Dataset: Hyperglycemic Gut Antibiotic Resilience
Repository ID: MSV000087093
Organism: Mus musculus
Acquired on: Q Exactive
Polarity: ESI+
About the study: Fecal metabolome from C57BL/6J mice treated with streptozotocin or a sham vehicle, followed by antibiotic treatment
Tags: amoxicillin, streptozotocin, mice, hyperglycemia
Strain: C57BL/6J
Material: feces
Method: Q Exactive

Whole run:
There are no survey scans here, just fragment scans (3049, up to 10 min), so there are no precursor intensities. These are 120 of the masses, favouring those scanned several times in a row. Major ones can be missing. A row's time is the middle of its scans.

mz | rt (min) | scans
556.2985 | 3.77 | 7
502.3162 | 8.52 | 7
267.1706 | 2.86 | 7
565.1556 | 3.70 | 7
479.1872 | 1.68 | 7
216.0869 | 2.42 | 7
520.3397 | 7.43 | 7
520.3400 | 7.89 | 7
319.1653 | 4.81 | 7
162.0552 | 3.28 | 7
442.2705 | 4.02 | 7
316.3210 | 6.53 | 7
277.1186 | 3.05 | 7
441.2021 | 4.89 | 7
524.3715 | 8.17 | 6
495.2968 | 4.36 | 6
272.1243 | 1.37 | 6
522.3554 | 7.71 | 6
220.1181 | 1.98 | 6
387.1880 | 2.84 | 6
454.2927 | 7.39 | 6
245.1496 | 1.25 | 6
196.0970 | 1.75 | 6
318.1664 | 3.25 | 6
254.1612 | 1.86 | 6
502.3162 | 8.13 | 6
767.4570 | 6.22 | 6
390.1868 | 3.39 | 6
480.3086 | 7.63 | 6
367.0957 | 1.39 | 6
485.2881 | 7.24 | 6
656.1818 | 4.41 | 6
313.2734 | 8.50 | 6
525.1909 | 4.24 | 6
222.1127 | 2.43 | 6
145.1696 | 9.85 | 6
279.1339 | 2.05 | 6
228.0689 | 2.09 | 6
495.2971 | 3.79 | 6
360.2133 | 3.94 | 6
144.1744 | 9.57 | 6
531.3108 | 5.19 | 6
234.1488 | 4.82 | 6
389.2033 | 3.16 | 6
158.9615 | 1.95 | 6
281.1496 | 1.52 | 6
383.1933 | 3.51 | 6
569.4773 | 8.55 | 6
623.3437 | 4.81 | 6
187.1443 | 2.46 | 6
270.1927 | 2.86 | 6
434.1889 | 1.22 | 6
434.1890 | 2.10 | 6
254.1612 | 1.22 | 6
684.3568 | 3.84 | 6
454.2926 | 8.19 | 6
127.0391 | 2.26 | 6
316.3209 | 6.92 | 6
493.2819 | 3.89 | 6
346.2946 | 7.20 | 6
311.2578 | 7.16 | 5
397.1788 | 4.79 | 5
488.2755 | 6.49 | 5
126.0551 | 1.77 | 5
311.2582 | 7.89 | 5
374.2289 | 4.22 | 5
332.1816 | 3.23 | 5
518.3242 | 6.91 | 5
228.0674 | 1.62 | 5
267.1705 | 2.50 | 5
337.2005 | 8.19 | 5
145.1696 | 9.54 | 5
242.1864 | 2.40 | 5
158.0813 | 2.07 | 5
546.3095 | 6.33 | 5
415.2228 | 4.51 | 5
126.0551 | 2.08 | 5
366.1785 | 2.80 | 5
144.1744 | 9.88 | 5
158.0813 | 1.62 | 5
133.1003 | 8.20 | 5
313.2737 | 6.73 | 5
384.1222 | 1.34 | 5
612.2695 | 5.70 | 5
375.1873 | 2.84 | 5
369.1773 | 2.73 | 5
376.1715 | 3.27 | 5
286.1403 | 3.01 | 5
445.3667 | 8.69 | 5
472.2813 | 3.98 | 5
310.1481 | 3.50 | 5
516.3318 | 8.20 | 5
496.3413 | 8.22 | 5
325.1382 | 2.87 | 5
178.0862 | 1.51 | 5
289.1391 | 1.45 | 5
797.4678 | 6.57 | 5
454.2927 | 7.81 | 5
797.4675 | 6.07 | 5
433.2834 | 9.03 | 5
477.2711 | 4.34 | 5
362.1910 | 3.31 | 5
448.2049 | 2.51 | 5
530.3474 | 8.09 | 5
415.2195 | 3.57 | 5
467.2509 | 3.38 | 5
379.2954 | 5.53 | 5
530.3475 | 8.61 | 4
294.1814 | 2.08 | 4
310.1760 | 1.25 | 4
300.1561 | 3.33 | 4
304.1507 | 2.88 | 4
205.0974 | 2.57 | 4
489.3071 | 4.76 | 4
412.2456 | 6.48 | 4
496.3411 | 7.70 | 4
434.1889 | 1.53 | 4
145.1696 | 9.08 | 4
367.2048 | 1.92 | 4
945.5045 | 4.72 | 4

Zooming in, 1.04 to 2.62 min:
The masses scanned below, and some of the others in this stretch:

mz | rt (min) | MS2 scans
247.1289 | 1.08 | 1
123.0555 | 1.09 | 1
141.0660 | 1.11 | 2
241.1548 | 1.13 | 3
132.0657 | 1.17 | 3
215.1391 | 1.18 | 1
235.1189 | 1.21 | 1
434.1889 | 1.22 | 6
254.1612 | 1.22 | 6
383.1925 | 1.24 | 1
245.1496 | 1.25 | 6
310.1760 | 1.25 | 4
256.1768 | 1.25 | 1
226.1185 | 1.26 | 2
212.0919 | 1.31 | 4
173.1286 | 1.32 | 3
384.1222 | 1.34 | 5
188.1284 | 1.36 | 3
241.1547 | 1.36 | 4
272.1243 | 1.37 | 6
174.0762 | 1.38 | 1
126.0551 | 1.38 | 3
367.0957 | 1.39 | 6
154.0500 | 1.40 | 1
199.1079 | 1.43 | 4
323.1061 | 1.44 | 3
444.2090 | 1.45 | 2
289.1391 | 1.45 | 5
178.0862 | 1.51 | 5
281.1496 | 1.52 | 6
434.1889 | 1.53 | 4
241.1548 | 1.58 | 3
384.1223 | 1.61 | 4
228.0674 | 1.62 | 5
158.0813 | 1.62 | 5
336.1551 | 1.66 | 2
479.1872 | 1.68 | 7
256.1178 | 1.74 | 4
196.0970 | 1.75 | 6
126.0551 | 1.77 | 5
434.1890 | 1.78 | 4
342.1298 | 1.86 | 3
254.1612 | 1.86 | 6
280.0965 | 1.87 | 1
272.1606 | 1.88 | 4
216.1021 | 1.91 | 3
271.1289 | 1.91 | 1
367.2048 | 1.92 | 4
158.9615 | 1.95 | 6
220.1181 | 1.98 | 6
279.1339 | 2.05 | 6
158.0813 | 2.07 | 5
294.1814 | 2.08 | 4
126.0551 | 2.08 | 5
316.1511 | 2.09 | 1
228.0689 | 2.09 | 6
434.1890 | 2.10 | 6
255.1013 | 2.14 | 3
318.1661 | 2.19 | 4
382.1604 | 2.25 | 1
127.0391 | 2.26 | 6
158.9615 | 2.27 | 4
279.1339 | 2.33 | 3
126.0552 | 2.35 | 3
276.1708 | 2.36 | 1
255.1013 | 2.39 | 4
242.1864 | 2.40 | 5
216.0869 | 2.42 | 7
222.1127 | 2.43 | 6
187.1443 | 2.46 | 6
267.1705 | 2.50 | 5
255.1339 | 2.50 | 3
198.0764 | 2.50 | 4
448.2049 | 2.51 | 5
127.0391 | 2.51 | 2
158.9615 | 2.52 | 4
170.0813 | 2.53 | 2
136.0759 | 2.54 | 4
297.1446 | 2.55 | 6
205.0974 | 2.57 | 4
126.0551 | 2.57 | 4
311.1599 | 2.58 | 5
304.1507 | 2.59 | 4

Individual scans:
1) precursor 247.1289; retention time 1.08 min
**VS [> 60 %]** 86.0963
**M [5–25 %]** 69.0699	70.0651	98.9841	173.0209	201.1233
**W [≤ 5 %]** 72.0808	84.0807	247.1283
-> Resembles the [M+H]+ spectrum of gamma-Glutamyl-2-aminobutyric acid (CCC(NC(=O)CCC(N)C(=O)O)C(=O)O, m/z 233.1132); the precursor differs by +CH2. (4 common, 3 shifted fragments) So [M+H]+ of C10H18N2O5. The link is tentative.
Peaks:
- m/z 247.1283 C10H19N2O5+ (precursor)
- m/z 201.1233 C9H17N2O3+ (CH2O2 lost)
- m/z 86.0963 C5H12N+ (C5H7NO5 lost)
- m/z 84.0807 C5H10N+ (C5H9NO5 lost)
- m/z 72.0808 C4H10N+ (C6H9NO5 lost)
- m/z 69.0699 C5H9+ (C5H10N2O5 lost)

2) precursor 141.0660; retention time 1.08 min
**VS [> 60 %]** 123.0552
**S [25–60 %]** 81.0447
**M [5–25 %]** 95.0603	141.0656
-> Tentatively imidazole propionate, O=C(O)CCc1c[nH]cn1 (C6H8N2O2, [M+H]+). Class: Azoles.
Chance of each structure for C6H8N2O2 [M+H]+:
- imidazole propionate, O=C(O)CCc1c[nH]cn1, p=0.53
- 2-(1,2-dihydropyrazin-2-yl)acetic acid, O=C(O)CC1C=NC=CN1, p=0.05
- not listed, p=0.42
Peaks:
- m/z 141.0656 C6H9N2O2+ (precursor)
- m/z 123.0552 C6H7N2O+ (H2O lost)
- m/z 95.0603 C5H7N2+ (CH2O2 lost)
- m/z 81.0447 C4H5N2+ (C2H4O2 lost)

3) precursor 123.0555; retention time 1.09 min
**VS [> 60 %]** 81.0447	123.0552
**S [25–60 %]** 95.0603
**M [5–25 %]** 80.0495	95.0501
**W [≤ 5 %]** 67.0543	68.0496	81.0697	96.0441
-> Appears at about the same time as scan 2, and together they fit one molecule, C6H8N2O2, as [M+H]+ there and [M+H-H2O]+ here. That would make the ion C6H7N2O+.
Peaks:
- m/z 123.0552 C6H7N2O+ (precursor)
- m/z 96.0441 C5H6NO+ (HCN lost)
- m/z 95.0603 C5H7N2+ (CO lost)
- m/z 81.0447 C4H5N2+ (C2H2O lost)
- m/z 80.0495 C5H6N+ (HNCO lost)

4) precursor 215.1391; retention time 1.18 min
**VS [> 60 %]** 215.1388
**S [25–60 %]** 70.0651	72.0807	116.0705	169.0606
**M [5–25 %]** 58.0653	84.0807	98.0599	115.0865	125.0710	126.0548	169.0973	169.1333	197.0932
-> Likely formula C10H18N2O3 ([M+H]+, ion C10H19N2O3+). Class: Carboxylic acids and derivatives. This scan alone may not settle the call.
Chance of each structure for C10H18N2O3 [M+H]+:
- H-Pro-Val-OH, CC(C)C(NC(=O)C1CCCN1)C(=O)O, p=0.17
- not listed, p=0.83
Peaks:
- m/z 215.1388 C10H19N2O3+ (precursor)
- m/z 169.1333 C9H17N2O+ (CH2O2 lost)
- m/z 169.0973 C8H13N2O2+ (C2H6O lost)
- m/z 126.0548 C6H8NO2+ (C4H11NO lost)
- m/z 125.0710 C6H9N2O+ (C4H10O2 lost)
- m/z 116.0705 C5H10NO2+ (C5H9NO lost)
- m/z 115.0865 C5H11N2O+ (C5H8O2 lost)
- m/z 98.0599 C5H8NO+ (C5H11NO2 lost)
- m/z 84.0807 C5H10N+ (C5H9NO3 lost)
- m/z 72.0807 C4H10N+ (C6H9NO3 lost)
- m/z 70.0651 C4H8N+ (C6H11NO3 lost)
- m/z 58.0653 C3H8N+ (C7H11NO3 lost)

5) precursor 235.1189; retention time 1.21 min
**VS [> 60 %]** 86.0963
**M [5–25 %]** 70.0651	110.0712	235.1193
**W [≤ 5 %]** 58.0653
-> Composition C11H15N4O2+; not identified further. Class: Carboxylic acids and derivatives.
Peaks:
- m/z 235.1193 C11H15N4O2+ (precursor)
- m/z 110.0712 C5H8N3+ (C6H7NO2 lost)
- m/z 86.0963 C5H12N+ (C6H3N3O2 lost)
- m/z 70.0651 C4H8N+ (C7H7N3O2 lost)
- m/z 58.0653 C3H8N+ (C8H7N3O2 lost)

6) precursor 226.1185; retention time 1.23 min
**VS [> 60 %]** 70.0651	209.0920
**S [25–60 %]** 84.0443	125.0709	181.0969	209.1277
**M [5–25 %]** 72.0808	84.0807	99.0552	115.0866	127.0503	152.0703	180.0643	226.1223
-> Composition C10H16N3O3+; not identified further. Class: Carboxylic acids and derivatives.
Peaks:
- m/z 209.0920 C10H13N2O3+ (NH3 lost)
- m/z 181.0969 C9H13N2O2+ (CH3NO lost)
- m/z 152.0703 C8H10NO2+ (C2H6N2O lost)
- m/z 127.0503 C5H7N2O2+ (C5H9NO lost)
- m/z 125.0709 C6H9N2O+ (C4H7NO2 lost)
- m/z 115.0866 C5H11N2O+ (C5H5NO2 lost)
- m/z 99.0552 C4H7N2O+ (C6H9NO2 lost)
- m/z 84.0807 C5H10N+ (C5H6N2O3 lost)
- m/z 84.0443 C4H6NO+ (C6H10N2O2 lost)
- m/z 72.0808 C4H10N+ (C6H6N2O3 lost)
- m/z 70.0651 C4H8N+ (C6H8N2O3 lost)

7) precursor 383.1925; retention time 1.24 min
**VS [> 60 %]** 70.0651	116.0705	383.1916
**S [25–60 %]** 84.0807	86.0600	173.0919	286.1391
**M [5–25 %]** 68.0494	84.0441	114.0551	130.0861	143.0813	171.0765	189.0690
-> Likely formula C17H26N4O6 ([M+H]+, ion C17H27N4O6+).
Chance of each structure for C17H26N4O6 [M+H]+:
- O=C(O)C1CCCN1C(=O)CNC(=O)C1CC(O)CN1C(=O)C1CCCN1 (in silico), p=0.20
- not listed, p=0.80
Peaks:
- m/z 383.1916 C17H27N4O6+ (precursor)
- m/z 286.1391 C12H20N3O5+ (C5H7NO lost)
- m/z 189.0690 C15H9+
- m/z 173.0919 C7H13N2O3+
- m/z 171.0765 C7H11N2O3+
- m/z 143.0813 C6H11N2O2+
- m/z 130.0861 C6H12NO2+
- m/z 116.0705 C5H10NO2+
- m/z 114.0551 C5H8NO2+
- m/z 86.0600 C4H8NO+
- m/z 84.0807 C5H10N+
- m/z 84.0441 C4H6NO+
- m/z 70.0651 C4H8N+
- m/z 68.0494 C4H6N+

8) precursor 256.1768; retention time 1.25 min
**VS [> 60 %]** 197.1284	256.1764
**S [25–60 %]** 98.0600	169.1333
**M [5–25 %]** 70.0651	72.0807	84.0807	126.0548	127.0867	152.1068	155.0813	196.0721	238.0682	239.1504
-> Likely formula C11H21N5O2 ([M+H]+, ion C11H22N5O2+).
Chance of each structure for C11H21N5O2 [M+H]+:
- CC(C)C1NC(=O)C(CCCNC(=N)N)NC1=O (in silico), p=0.11
- not listed, p=0.89
Peaks:
- m/z 256.1764 C11H22N5O2+ (precursor)
- m/z 239.1504 C11H19N4O2+ (NH3 lost)
- m/z 197.1284 C10H17N2O2+ (CH5N3 lost)
- m/z 169.1333 C9H17N2O+ (C2H5N3O lost)
- m/z 155.0813 C7H11N2O2+ (C4H11N3 lost)
- m/z 152.1068 C9H14NO+ (C2H8N4O lost)
- m/z 127.0867 C6H11N2O+ (C5H11N3O lost)
- m/z 126.0548 C6H8NO2+ (C5H14N4 lost)
- m/z 98.0600 C5H8NO+ (C6H14N4O lost)
- m/z 84.0807 C5H10N+ (C6H12N4O2 lost)
- m/z 72.0807 C4H10N+ (C7H12N4O2 lost)
- m/z 70.0651 C4H8N+ (C7H14N4O2 lost)

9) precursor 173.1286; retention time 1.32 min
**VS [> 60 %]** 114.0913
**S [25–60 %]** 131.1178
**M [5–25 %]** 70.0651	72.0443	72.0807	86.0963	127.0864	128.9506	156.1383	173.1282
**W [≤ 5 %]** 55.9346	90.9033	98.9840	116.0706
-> [M+H]+ of C8H16N2O2. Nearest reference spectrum N-(4-acetamidobutyl)acetamide, CC(=O)NCCCCNC(C)=O; the fit is partial, so an isomer is as likely. Class: Carboxylic acids and derivatives.
Peaks:
- m/z 173.1282 C8H17N2O2+ (precursor)
- m/z 131.1178 C6H15N2O+ (C2H2O lost)
- m/z 114.0913 C6H12NO+ (C2H5NO lost)
- m/z 86.0963 C5H12N+ (C3H5NO2 lost)
- m/z 72.0807 C4H10N+ (C4H7NO2 lost)
- m/z 72.0443 C3H6NO+ (C5H11NO lost)
- m/z 70.0651 C4H8N+ (C4H9NO2 lost)

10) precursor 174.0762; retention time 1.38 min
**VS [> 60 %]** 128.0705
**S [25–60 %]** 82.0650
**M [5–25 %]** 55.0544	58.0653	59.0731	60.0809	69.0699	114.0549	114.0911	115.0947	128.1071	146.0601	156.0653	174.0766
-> Likely formula C7H11NO4 ([M+H]+, ion C7H12NO4+).
Peaks:
- m/z 174.0766 C7H12NO4+ (precursor)
- m/z 156.0653 C7H10NO3+ (H2O lost)
- m/z 128.0705 C6H10NO2+ (CH2O2 lost)
- m/z 114.0549 C5H8NO2+ (C2H4O2 lost)
- m/z 82.0650 C5H8N+ (C2H4O4 lost)
- m/z 69.0699 C5H9+ (C2H3NO4 lost)
- m/z 60.0809 C3H10N+ (C4H2O4 lost)
- m/z 58.0653 C3H8N+ (C4H4O4 lost)
- m/z 55.0544 C4H7+ (C3H5NO4 lost)

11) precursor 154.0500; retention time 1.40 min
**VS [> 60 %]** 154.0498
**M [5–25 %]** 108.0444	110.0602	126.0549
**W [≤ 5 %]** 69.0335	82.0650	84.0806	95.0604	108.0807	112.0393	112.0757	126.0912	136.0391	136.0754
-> Composition C7H8NO3+; not identified further.
Peaks:
- m/z 154.0498 C7H8NO3+ (precursor)
- m/z 136.0391 C7H6NO2+ (H2O lost)
- m/z 126.0549 C6H8NO2+ (CO lost)
- m/z 112.0393 C5H6NO2+ (C2H2O lost)
- m/z 110.0602 C6H8NO+ (CO2 lost)
- m/z 108.0444 C6H6NO+ (CH2O2 lost)
- m/z 82.0650 C5H8N+ (C2O3 lost)
- m/z 69.0335 C4H5O+ (C3H3NO2 lost)

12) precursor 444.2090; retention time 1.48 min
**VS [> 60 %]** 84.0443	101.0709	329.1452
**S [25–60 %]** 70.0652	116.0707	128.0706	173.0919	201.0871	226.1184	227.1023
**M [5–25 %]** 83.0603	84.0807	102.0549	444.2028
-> Likely formula C18H29N5O8 ([M+H]+, ion C18H30N5O8+).
Peaks:
- m/z 329.1452 C13H21N4O6+ (C5H9NO2 lost)
- m/z 227.1023 C10H15N2O4+
- m/z 226.1184 C10H16N3O3+
- m/z 201.0871 C8H13N2O4+
- m/z 173.0919 C7H13N2O3+
- m/z 128.0706 C6H10NO2+
- m/z 116.0707 C5H10NO2+
- m/z 102.0549 C4H8NO2+
- m/z 101.0709 C4H9N2O+
- m/z 84.0807 C5H10N+
- m/z 84.0443 C4H6NO+
- m/z 83.0603 C4H7N2+
- m/z 70.0652 C4H8N+

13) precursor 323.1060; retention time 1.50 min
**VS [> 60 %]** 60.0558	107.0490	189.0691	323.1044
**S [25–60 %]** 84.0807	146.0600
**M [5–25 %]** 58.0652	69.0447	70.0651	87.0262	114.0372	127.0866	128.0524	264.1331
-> Likely formula C15H18N2O4S ([M+H]+, ion C15H19N2O4S+).
Peaks:
- m/z 323.1044 C15H19N2O4S+ (precursor)
- m/z 189.0691 C7H13N2O2S+ (C8H6O2 lost)
- m/z 146.0600 C9H8NO+ (C6H11NO3S lost)
- m/z 128.0524 C6H10NS+ (C9H9NO4 lost)
- m/z 127.0866 C6H11N2O+ (C9H8O3S lost)
- m/z 114.0372 C5H8NS+
- m/z 107.0490 C7H7O+
- m/z 87.0262 C4H7S+
- m/z 84.0807 C5H10N+
- m/z 70.0651 C4H8N+
- m/z 69.0447 C3H5N2+
- m/z 58.0652 C3H8N+

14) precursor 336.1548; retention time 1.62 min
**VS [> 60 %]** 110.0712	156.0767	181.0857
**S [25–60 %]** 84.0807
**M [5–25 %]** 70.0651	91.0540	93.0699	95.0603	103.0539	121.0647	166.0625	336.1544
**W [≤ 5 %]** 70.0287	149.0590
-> Likely formula C16H21N3O5 ([M+H]+, ion C16H22N3O5+). Class: Carboxylic acids and derivatives.
Chance of each structure for C16H21N3O5 [M+H]+:
- COc1cc(C(C)NC(Cc2cnc[nH]2)C(=O)O)cc(OC)c1O (in silico), p=0.15
- not listed, p=0.85
Peaks:
- m/z 336.1544 C16H22N3O5+ (precursor)
- m/z 181.0857 C10H13O3+ (C6H9N3O2 lost)
- m/z 156.0767 C6H10N3O2+ (C10H12O3 lost)
- m/z 149.0590 C9H9O2+ (C7H13N3O3 lost)
- m/z 121.0647 C8H9O+
- m/z 110.0712 C5H8N3+
- m/z 103.0539 C8H7+
- m/z 95.0603 C5H7N2+
- m/z 93.0699 C7H9+
- m/z 91.0540 C7H7+
- m/z 84.0807 C5H10N+
- m/z 70.0651 C4H8N+
- m/z 70.0287 C3H4NO+

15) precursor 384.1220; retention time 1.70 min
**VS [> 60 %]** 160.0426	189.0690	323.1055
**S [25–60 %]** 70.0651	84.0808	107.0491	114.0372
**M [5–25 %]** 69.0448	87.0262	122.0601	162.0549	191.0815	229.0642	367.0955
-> Ion formula probably C16H22N3O6S+.
Peaks:
- m/z 367.0955 C16H19N2O6S+ (NH3 lost)
- m/z 323.1055 C15H19N2O4S+ (CH3NO2 lost)
- m/z 229.0642 C9H13N2O3S+ (C7H9NO3 lost)
- m/z 191.0815 C10H11N2O2+ (C6H11NO4S lost)
- m/z 162.0549 C9H8NO2+
- m/z 160.0426 C6H10NO2S+
- m/z 122.0601 C7H8NO+
- m/z 114.0372 C5H8NS+
- m/z 107.0491 C7H7O+
- m/z 87.0262 C4H7S+
- m/z 84.0808 C5H10N+
- m/z 70.0651 C4H8N+
- m/z 69.0448 C3H5N2+

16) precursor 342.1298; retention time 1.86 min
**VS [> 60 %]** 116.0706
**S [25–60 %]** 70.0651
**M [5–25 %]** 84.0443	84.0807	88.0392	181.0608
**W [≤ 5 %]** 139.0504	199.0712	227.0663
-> Likely formula C14H19N3O7 ([M+H]+, ion C14H20N3O7+).
Chance of each structure:
- O=C(O)CC(NC(=O)C1CCC(=O)N1)C(=O)N1CCCC1C(=O)O as [M+H]+ (in silico), p=0.21
- Glu-Asp-Pro, NC(CCC(=O)O)C(=O)NC(CC(=O)O)C(=O)N1CCCC1C(=O)O as [M+H-H2O]+, p=0.03
- not listed, p=0.76
Peaks:
- m/z 181.0608 C8H9N2O3+ (C6H11NO4 lost)
- m/z 139.0504 C6H7N2O2+
- m/z 116.0706 C5H10NO2+
- m/z 88.0392 C3H6NO2+
- m/z 84.0807 C5H10N+
- m/z 84.0443 C4H6NO+
- m/z 70.0651 C4H8N+

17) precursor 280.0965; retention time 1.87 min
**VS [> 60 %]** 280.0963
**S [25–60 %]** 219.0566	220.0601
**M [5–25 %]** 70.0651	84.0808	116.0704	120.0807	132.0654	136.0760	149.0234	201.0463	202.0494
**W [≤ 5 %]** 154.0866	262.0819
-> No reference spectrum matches. No formula scored well. Mass differences fit C6H6 to 202.0494. Fragments with one fitting formula: 154.0866 C8H12NO2+, 136.0760 C8H10NO+, 132.0654 C5H10NO3+, 116.0704 C5H10NO2+, 84.0808 C5H10N+, 70.0651 C4H8N+. Possible markers: 136.0760 (tyrosine immonium), 84.0808 (lysine or pipecolate immonium), 70.0651 (proline immonium).

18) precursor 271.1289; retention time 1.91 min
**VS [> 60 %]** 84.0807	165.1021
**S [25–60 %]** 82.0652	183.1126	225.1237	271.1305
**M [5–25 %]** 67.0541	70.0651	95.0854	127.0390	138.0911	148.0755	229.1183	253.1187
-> Composition C12H19N2O5+; not identified further. Class: Carboxylic acids and derivatives.
Peaks:
- m/z 271.1305 C12H19N2O5+ (precursor)
- m/z 253.1187 C12H17N2O4+ (H2O lost)
- m/z 229.1183 C10H17N2O4+ (C2H2O lost)
- m/z 225.1237 C11H17N2O3+ (CH2O2 lost)
- m/z 183.1126 C9H15N2O2+ (C3H4O3 lost)
- m/z 165.1021 C9H13N2O+ (C3H6O4 lost)
- m/z 148.0755 C9H10NO+ (C3H9NO4 lost)
- m/z 138.0911 C8H12NO+ (C4H7NO4 lost)
- m/z 127.0390 C6H7O3+ (C6H12N2O2 lost)
- m/z 95.0854 C7H11+ (C5H8N2O5 lost)
- m/z 84.0807 C5H10N+ (C7H9NO5 lost)
- m/z 82.0652 C5H8N+ (C7H11NO5 lost)
- m/z 70.0651 C4H8N+
- m/z 67.0541 C5H7+

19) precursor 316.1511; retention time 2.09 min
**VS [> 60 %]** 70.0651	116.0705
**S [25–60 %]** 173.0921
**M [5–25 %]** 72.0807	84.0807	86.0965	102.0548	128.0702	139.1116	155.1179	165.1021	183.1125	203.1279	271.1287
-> Likely formula C13H21N3O6 ([M+H]+, ion C13H22N3O6+).
Peaks:
- m/z 271.1287 C12H19N2O5+ (CH3NO lost)
- m/z 203.1279 C10H19O4+ (C3H3N3O2 lost)
- m/z 183.1125 C9H15N2O2+ (C4H7NO4 lost)
- m/z 173.0921 C7H13N2O3+ (C6H9NO3 lost)
- m/z 165.1021 C9H13N2O+ (C4H9NO5 lost)
- m/z 155.1179 C8H15N2O+ (C5H7NO5 lost)
- m/z 139.1116 C9H15O+ (C4H7N3O5 lost)
- m/z 128.0702 C6H10NO2+ (C7H12N2O4 lost)
- m/z 116.0705 C5H10NO2+
- m/z 102.0548 C4H8NO2+
- m/z 86.0965 C5H12N+
- m/z 84.0807 C5H10N+
- m/z 72.0807 C4H10N+
- m/z 70.0651 C4H8N+

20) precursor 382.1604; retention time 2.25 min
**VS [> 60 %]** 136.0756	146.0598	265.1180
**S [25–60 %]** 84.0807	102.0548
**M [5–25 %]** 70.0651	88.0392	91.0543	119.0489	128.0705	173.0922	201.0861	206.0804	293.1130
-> Likely formula C17H23N3O7 ([M+H]+, ion C17H24N3O7+).
Chance of each structure for C17H23N3O7 [M+H]+:
- Tyr-Glu-Ala, CC(NC(=O)C(CCC(=O)O)NC(=O)C(N)Cc1ccc(O)cc1)C(=O)O, p=0.09
- Glu-Tyr-Ala, CC(NC(=O)C(Cc1ccc(O)cc1)NC(=O)C(N)CCC(=O)O)C(=O)O, p=0.07
- Ala-Glu-Tyr, CC(N)C(=O)NC(CCC(=O)O)C(=O)NC(Cc1ccc(O)cc1)C(=O)O, p=0.05
- COC(=O)CC(N)C(=O)NC(Cc1ccc(O)cc1)C(=O)NC(C)C(=O)O (in silico), p=0.05
- not listed, p=0.74
Peaks:
- m/z 293.1130 C14H17N2O5+ (C3H7NO2 lost)
- m/z 265.1180 C13H17N2O4+ (C4H7NO3 lost)
- m/z 206.0804 C11H12NO3+ (C6H12N2O4 lost)
- m/z 201.0861 C8H13N2O4+ (C9H11NO3 lost)
- m/z 173.0922 C7H13N2O3+
- m/z 146.0598 C9H8NO+
- m/z 136.0756 C8H10NO+
- m/z 128.0705 C6H10NO2+
- m/z 119.0489 C8H7O+
- m/z 102.0548 C4H8NO2+
- m/z 91.0543 C7H7+
- m/z 88.0392 C3H6NO2+
- m/z 84.0807 C5H10N+
- m/z 70.0651 C4H8N+

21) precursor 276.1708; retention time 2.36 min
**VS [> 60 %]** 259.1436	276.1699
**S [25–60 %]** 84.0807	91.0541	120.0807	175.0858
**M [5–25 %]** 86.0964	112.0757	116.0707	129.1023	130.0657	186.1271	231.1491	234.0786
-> Likely formula C15H21N3O2 ([M+H]+, ion C15H22N3O2+). Class: Carboxylic acids and derivatives.
Chance of each structure for C15H21N3O2 [M+H]+:
- 3-(4-aminobutyl)-6-benzylpiperazine-2,5-dione, NCCCCC1NC(=O)C(Cc2ccccc2)NC1=O, p=0.17
- CC(C)(N)CC1NC(=O)C(Cc2ccccc2)NC1=O (in silico), p=0.05
- not listed, p=0.78
Peaks:
- m/z 276.1699 C15H22N3O2+ (precursor)
- m/z 259.1436 C15H19N2O2+ (NH3 lost)
- m/z 231.1491 C14H19N2O+ (CH3NO lost)
- m/z 186.1271 C13H16N+ (C2H6N2O2 lost)
- m/z 175.0858 C10H11N2O+ (C5H11NO lost)
- m/z 130.0657 C9H8N+ (C6H14N2O2 lost)
- m/z 129.1023 C6H13N2O+ (C9H9NO lost)
- m/z 120.0807 C8H10N+ (C7H12N2O2 lost)
- m/z 116.0707 C5H10NO2+ (C10H12N2 lost)
- m/z 112.0757 C6H10NO+ (C9H12N2O lost)
- m/z 91.0541 C7H7+ (C8H15N3O2 lost)
- m/z 86.0964 C5H12N+ (C10H10N2O2 lost)
- m/z 84.0807 C5H10N+ (C10H12N2O2 lost)

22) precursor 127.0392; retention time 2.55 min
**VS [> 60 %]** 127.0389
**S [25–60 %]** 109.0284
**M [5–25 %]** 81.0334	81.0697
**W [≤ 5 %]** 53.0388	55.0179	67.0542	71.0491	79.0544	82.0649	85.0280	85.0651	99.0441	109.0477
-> Composition C6H7O3+; not identified further.
Peaks:
- m/z 127.0389 C6H7O3+ (precursor)
- m/z 109.0284 C6H5O2+ (H2O lost)
- m/z 99.0441 C5H7O2+ (CO lost)
- m/z 85.0280 C4H5O2+ (C2H2O lost)
- m/z 81.0334 C5H5O+ (CH2O2 lost)
- m/z 71.0491 C4H7O+ (C2O2 lost)
- m/z 55.0179 C3H3O+ (C3H4O2 lost)
- m/z 53.0388 C4H5+ (C2H2O3 lost)

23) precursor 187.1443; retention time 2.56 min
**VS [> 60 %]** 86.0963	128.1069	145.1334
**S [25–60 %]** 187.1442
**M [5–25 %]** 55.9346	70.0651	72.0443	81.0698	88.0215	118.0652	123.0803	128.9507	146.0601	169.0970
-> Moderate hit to N-(5-acetamidopentyl)acetamide, CC(=O)NCCCCCNC(C)=O; C9H18N2O2 as [M+H]+. The formula is firmer than the structure. Class: Carboxylic acids and derivatives.
Peaks:
- m/z 187.1442 C9H19N2O2+ (precursor)
- m/z 145.1334 C7H17N2O+ (C2H2O lost)
- m/z 128.1069 C7H14NO+ (C2H5NO lost)
- m/z 86.0963 C5H12N+ (C4H7NO2 lost)
- m/z 72.0443 C3H6NO+ (C6H13NO lost)

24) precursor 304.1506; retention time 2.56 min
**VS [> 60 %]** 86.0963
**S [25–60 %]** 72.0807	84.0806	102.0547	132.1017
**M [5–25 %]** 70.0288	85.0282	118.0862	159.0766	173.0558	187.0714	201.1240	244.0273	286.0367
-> Likely formula C12H21N3O6 ([M+H]+, ion C12H22N3O6+).
Peaks:
- m/z 201.1240 C9H17N2O3+ (C3H5NO3 lost)
- m/z 187.0714 C7H11N2O4+ (C5H11NO2 lost)
- m/z 173.0558 C6H9N2O4+ (C6H13NO2 lost)
- m/z 159.0766 C6H11N2O3+ (C6H11NO3 lost)
- m/z 132.1017 C6H14NO2+ (C6H8N2O4 lost)
- m/z 118.0862 C5H12NO2+ (C7H10N2O4 lost)
- m/z 102.0547 C4H8NO2+
- m/z 86.0963 C5H12N+
- m/z 85.0282 C4H5O2+
- m/z 84.0806 C5H10N+
- m/z 72.0807 C4H10N+
- m/z 70.0288 C3H4NO+

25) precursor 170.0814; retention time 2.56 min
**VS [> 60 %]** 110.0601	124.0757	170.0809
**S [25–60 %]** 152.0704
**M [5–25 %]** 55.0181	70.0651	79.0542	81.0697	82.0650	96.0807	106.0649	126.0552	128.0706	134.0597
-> Composition C8H12NO3+; not identified further. Possibly formed in the source.
Peaks:
- m/z 170.0809 C8H12NO3+ (precursor)
- m/z 152.0704 C8H10NO2+ (H2O lost)
- m/z 134.0597 C8H8NO+ (2 H2O lost)
- m/z 128.0706 C6H10NO2+ (C2H2O lost)
- m/z 126.0552 C6H8NO2+ (C2H4O lost)
- m/z 124.0757 C7H10NO+ (CH2O2 lost)
- m/z 110.0601 C6H8NO+ (C2H4O2 lost)
- m/z 106.0649 C7H8N+ (CH2O2 + H2O lost)
- m/z 96.0807 C6H10N+ (C2H2O3 lost)
- m/z 82.0650 C5H8N+ (C3H4O3 lost)
- m/z 81.0697 C6H9+ (C2H3NO3 lost)
- m/z 79.0542 C6H7+ (C2H5NO3 lost)
- m/z 70.0651 C4H8N+ (C4H4O3 lost)
- m/z 55.0181 C3H3O+ (C5H9NO2 lost)

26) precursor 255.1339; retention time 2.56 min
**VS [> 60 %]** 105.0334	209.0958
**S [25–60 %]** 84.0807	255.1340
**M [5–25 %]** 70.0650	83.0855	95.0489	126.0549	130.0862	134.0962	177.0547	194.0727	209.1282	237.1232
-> Likely formula C12H18N2O4 ([M+H]+, ion C12H19N2O4+). Class: Carboxylic acids and derivatives.
Peaks:
- m/z 255.1340 C12H19N2O4+ (precursor)
- m/z 237.1232 C12H17N2O3+ (H2O lost)
- m/z 209.1282 C11H17N2O2+ (CH2O2 lost)
- m/z 177.0547 C10H9O3+
- m/z 134.0962 C9H12N+ (C3H7NO4 lost)
- m/z 130.0862 C6H12NO2+ (C6H7NO2 lost)
- m/z 126.0549 C6H8NO2+ (C6H11NO2 lost)
- m/z 105.0334 C7H5O+ (C5H14N2O3 lost)
- m/z 95.0489 C6H7O+ (C6H12N2O3 lost)
- m/z 84.0807 C5H10N+ (C7H9NO4 lost)
- m/z 83.0855 C6H11+ (C6H8N2O4 lost)
- m/z 70.0650 C4H8N+ (C8H11NO4 lost)

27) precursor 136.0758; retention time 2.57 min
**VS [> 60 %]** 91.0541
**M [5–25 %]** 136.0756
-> Composition C8H10NO+; not identified further. Class: Benzene and substituted derivatives.
Peaks:
- m/z 136.0756 C8H10NO+ (precursor)
- m/z 91.0541 C7H7+ (CH3NO lost)

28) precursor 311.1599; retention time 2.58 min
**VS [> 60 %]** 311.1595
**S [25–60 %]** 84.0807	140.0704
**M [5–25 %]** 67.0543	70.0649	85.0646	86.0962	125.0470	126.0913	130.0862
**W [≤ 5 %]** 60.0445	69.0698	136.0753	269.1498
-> Likely formula C15H22N2O5 ([M+H]+, ion C15H23N2O5+). Class: Carboxylic acids and derivatives.
Peaks:
- m/z 311.1595 C15H23N2O5+ (precursor)
- m/z 269.1498 C13H21N2O4+ (C2H2O lost)
- m/z 140.0704 C7H10NO2+ (C8H13NO3 lost)
- m/z 136.0753 C8H10NO+ (C7H13NO4 lost)
- m/z 130.0862 C6H12NO2+ (C9H11NO3 lost)
- m/z 126.0913 C7H12NO+ (C8H11NO4 lost)
- m/z 125.0470 C6H7NO2+•
- m/z 86.0962 C5H12N+
- m/z 85.0646 C5H9O+
- m/z 84.0807 C5H10N+
- m/z 70.0649 C4H8N+
- m/z 69.0698 C5H9+
- m/z 67.0543 C5H7+
- m/z 60.0445 C2H6NO+

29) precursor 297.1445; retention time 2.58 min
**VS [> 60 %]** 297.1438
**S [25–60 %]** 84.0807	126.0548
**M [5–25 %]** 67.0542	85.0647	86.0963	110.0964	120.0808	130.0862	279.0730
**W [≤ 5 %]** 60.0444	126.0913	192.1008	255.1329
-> Likely formula C14H20N2O5 ([M+H]+, ion C14H21N2O5+).
Chance of each structure for C14H20N2O5 [M+H]+:
- CC(=O)NC(CCCCn1ccc(=O)c(O)c1C)C(=O)O (in silico), p=0.10
- CC(=O)NC(CCCCn1cc(O)c(=O)cc1C)C(=O)O (in silico), p=0.07
- not listed, p=0.83
Peaks:
- m/z 297.1438 C14H21N2O5+ (precursor)
- m/z 255.1329 C12H19N2O4+ (C2H2O lost)
- m/z 192.1008 C11H14NO2+ (C3H7NO3 lost)
- m/z 130.0862 C6H12NO2+ (C8H9NO3 lost)
- m/z 126.0913 C7H12NO+ (C7H9NO4 lost)
- m/z 126.0548 C6H8NO2+ (C8H13NO3 lost)
- m/z 120.0808 C8H10N+ (C6H11NO5 lost)
- m/z 110.0964 C7H12N+ (C7H9NO5 lost)
- m/z 86.0963 C5H12N+
- m/z 85.0647 C5H9O+
- m/z 84.0807 C5H10N+
- m/z 67.0542 C5H7+
- m/z 60.0444 C2H6NO+

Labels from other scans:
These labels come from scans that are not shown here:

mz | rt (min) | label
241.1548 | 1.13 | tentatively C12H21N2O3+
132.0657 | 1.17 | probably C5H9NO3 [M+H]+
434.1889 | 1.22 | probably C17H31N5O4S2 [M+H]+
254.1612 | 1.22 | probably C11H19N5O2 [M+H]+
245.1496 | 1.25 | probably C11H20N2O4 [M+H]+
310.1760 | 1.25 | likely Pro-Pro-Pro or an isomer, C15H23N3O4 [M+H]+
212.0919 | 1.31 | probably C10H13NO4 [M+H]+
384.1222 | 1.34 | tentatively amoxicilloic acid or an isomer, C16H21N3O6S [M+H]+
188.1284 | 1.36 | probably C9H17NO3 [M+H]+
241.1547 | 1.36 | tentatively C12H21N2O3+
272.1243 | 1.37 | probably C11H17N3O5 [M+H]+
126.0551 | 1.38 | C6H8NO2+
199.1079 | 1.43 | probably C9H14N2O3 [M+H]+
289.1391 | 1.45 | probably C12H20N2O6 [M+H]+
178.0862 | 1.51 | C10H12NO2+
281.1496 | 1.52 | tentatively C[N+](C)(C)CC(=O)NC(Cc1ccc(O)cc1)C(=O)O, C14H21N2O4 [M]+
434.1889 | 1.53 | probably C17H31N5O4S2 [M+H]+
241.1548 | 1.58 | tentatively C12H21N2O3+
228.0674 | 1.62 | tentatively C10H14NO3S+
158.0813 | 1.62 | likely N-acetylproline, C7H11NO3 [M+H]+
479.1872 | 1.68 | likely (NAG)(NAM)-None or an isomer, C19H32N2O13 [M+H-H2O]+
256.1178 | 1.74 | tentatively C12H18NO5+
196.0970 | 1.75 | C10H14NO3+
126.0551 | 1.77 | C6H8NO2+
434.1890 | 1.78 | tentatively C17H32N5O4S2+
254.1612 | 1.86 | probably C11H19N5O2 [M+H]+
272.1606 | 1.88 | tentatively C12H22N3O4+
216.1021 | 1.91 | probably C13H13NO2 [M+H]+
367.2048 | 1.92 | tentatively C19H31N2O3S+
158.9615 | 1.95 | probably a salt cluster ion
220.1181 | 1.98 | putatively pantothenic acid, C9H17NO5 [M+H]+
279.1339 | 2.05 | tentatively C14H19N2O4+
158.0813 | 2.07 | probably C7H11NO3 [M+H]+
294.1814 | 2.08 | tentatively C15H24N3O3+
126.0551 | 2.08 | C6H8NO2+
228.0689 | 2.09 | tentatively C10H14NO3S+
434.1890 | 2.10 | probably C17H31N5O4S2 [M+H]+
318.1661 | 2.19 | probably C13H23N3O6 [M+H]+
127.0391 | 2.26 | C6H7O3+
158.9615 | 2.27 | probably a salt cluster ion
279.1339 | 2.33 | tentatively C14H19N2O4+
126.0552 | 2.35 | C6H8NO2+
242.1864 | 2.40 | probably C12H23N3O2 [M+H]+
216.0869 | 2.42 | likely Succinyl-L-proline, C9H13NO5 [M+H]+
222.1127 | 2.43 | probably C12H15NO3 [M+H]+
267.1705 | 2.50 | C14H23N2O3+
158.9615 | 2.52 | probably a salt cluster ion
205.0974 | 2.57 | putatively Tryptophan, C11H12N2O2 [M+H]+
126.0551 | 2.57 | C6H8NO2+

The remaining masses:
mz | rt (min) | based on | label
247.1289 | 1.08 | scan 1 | probably C10H18N2O5 [M+H]+
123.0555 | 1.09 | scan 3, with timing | probably [M+H-H2O]+ of the molecule that gives 141.0660 (tentatively imidazole propionate)
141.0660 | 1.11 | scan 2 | tentatively imidazole propionate, C6H8N2O2 [M+H]+
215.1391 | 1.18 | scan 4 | probably C10H18N2O3 [M+H]+
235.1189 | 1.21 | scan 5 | C11H15N4O2+
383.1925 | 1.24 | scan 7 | probably C17H26N4O6 [M+H]+
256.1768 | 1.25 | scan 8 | probably C11H21N5O2 [M+H]+
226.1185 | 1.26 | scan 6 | C10H16N3O3+
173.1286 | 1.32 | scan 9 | tentatively N-(4-acetamidobutyl)acetamide or an isomer, C8H16N2O2 [M+H]+
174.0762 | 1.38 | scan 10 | probably C7H11NO4 [M+H]+
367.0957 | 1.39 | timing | probably [M+H-NH3]+ of the molecule that gives 384.1222 (tentatively amoxicilloic acid or an isomer)
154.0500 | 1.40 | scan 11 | C7H8NO3+
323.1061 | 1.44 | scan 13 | probably C15H18N2O4S [M+H]+
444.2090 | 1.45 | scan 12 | probably C18H29N5O8 [M+H]+
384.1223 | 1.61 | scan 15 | tentatively C16H22N3O6S+
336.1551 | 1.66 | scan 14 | probably C16H21N3O5 [M+H]+
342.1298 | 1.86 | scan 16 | probably C14H19N3O7 [M+H]+
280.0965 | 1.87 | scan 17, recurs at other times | not assigned (perhaps background, or a peak's tail)
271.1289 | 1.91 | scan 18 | C12H19N2O5+
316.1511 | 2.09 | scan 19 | probably C13H21N3O6 [M+H]+
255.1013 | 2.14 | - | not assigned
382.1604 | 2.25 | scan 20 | probably C17H23N3O7 [M+H]+
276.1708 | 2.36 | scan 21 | probably C15H21N3O2 [M+H]+
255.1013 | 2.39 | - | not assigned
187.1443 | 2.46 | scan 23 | tentatively N-(5-acetamidopentyl)acetamide or an isomer, C9H18N2O2 [M+H]+
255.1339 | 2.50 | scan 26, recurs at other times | probably C12H18N2O4 [M+H]+ (perhaps background, or a peak's tail)
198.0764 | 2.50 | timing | probably [M+H-H2O]+ of the molecule that gives 216.0869 (likely Succinyl-L-proline)
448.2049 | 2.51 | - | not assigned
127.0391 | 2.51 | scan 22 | C6H7O3+
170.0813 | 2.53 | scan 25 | C8H12NO3+
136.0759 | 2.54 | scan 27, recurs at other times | C8H10NO+ (perhaps background, or a peak's tail)
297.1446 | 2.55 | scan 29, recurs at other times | probably C14H20N2O5 [M+H]+ (perhaps background, or a peak's tail)
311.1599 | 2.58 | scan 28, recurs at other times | probably C15H22N2O5 [M+H]+ (perhaps background, or a peak's tail)
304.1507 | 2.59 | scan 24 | probably C12H21N3O6 [M+H]+

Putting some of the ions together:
- At 1.11 min, 2 masses probably come from one molecule, tentatively imidazole propionate (C6H8N2O2): 141.0660 [M+H]+ and 123.0555 [M+H-H2O]+.
- At 1.34 min, 2 masses probably come from one molecule, tentatively amoxicilloic acid or an isomer (C16H21N3O6S): 384.1222 [M+H]+ and 367.0957 [M+H-NH3]+.
- At 2.42 min, 2 masses probably come from one molecule, likely Succinyl-L-proline (C9H13NO5): 216.0869 [M+H]+ and 198.0764 [M+H-H2O]+.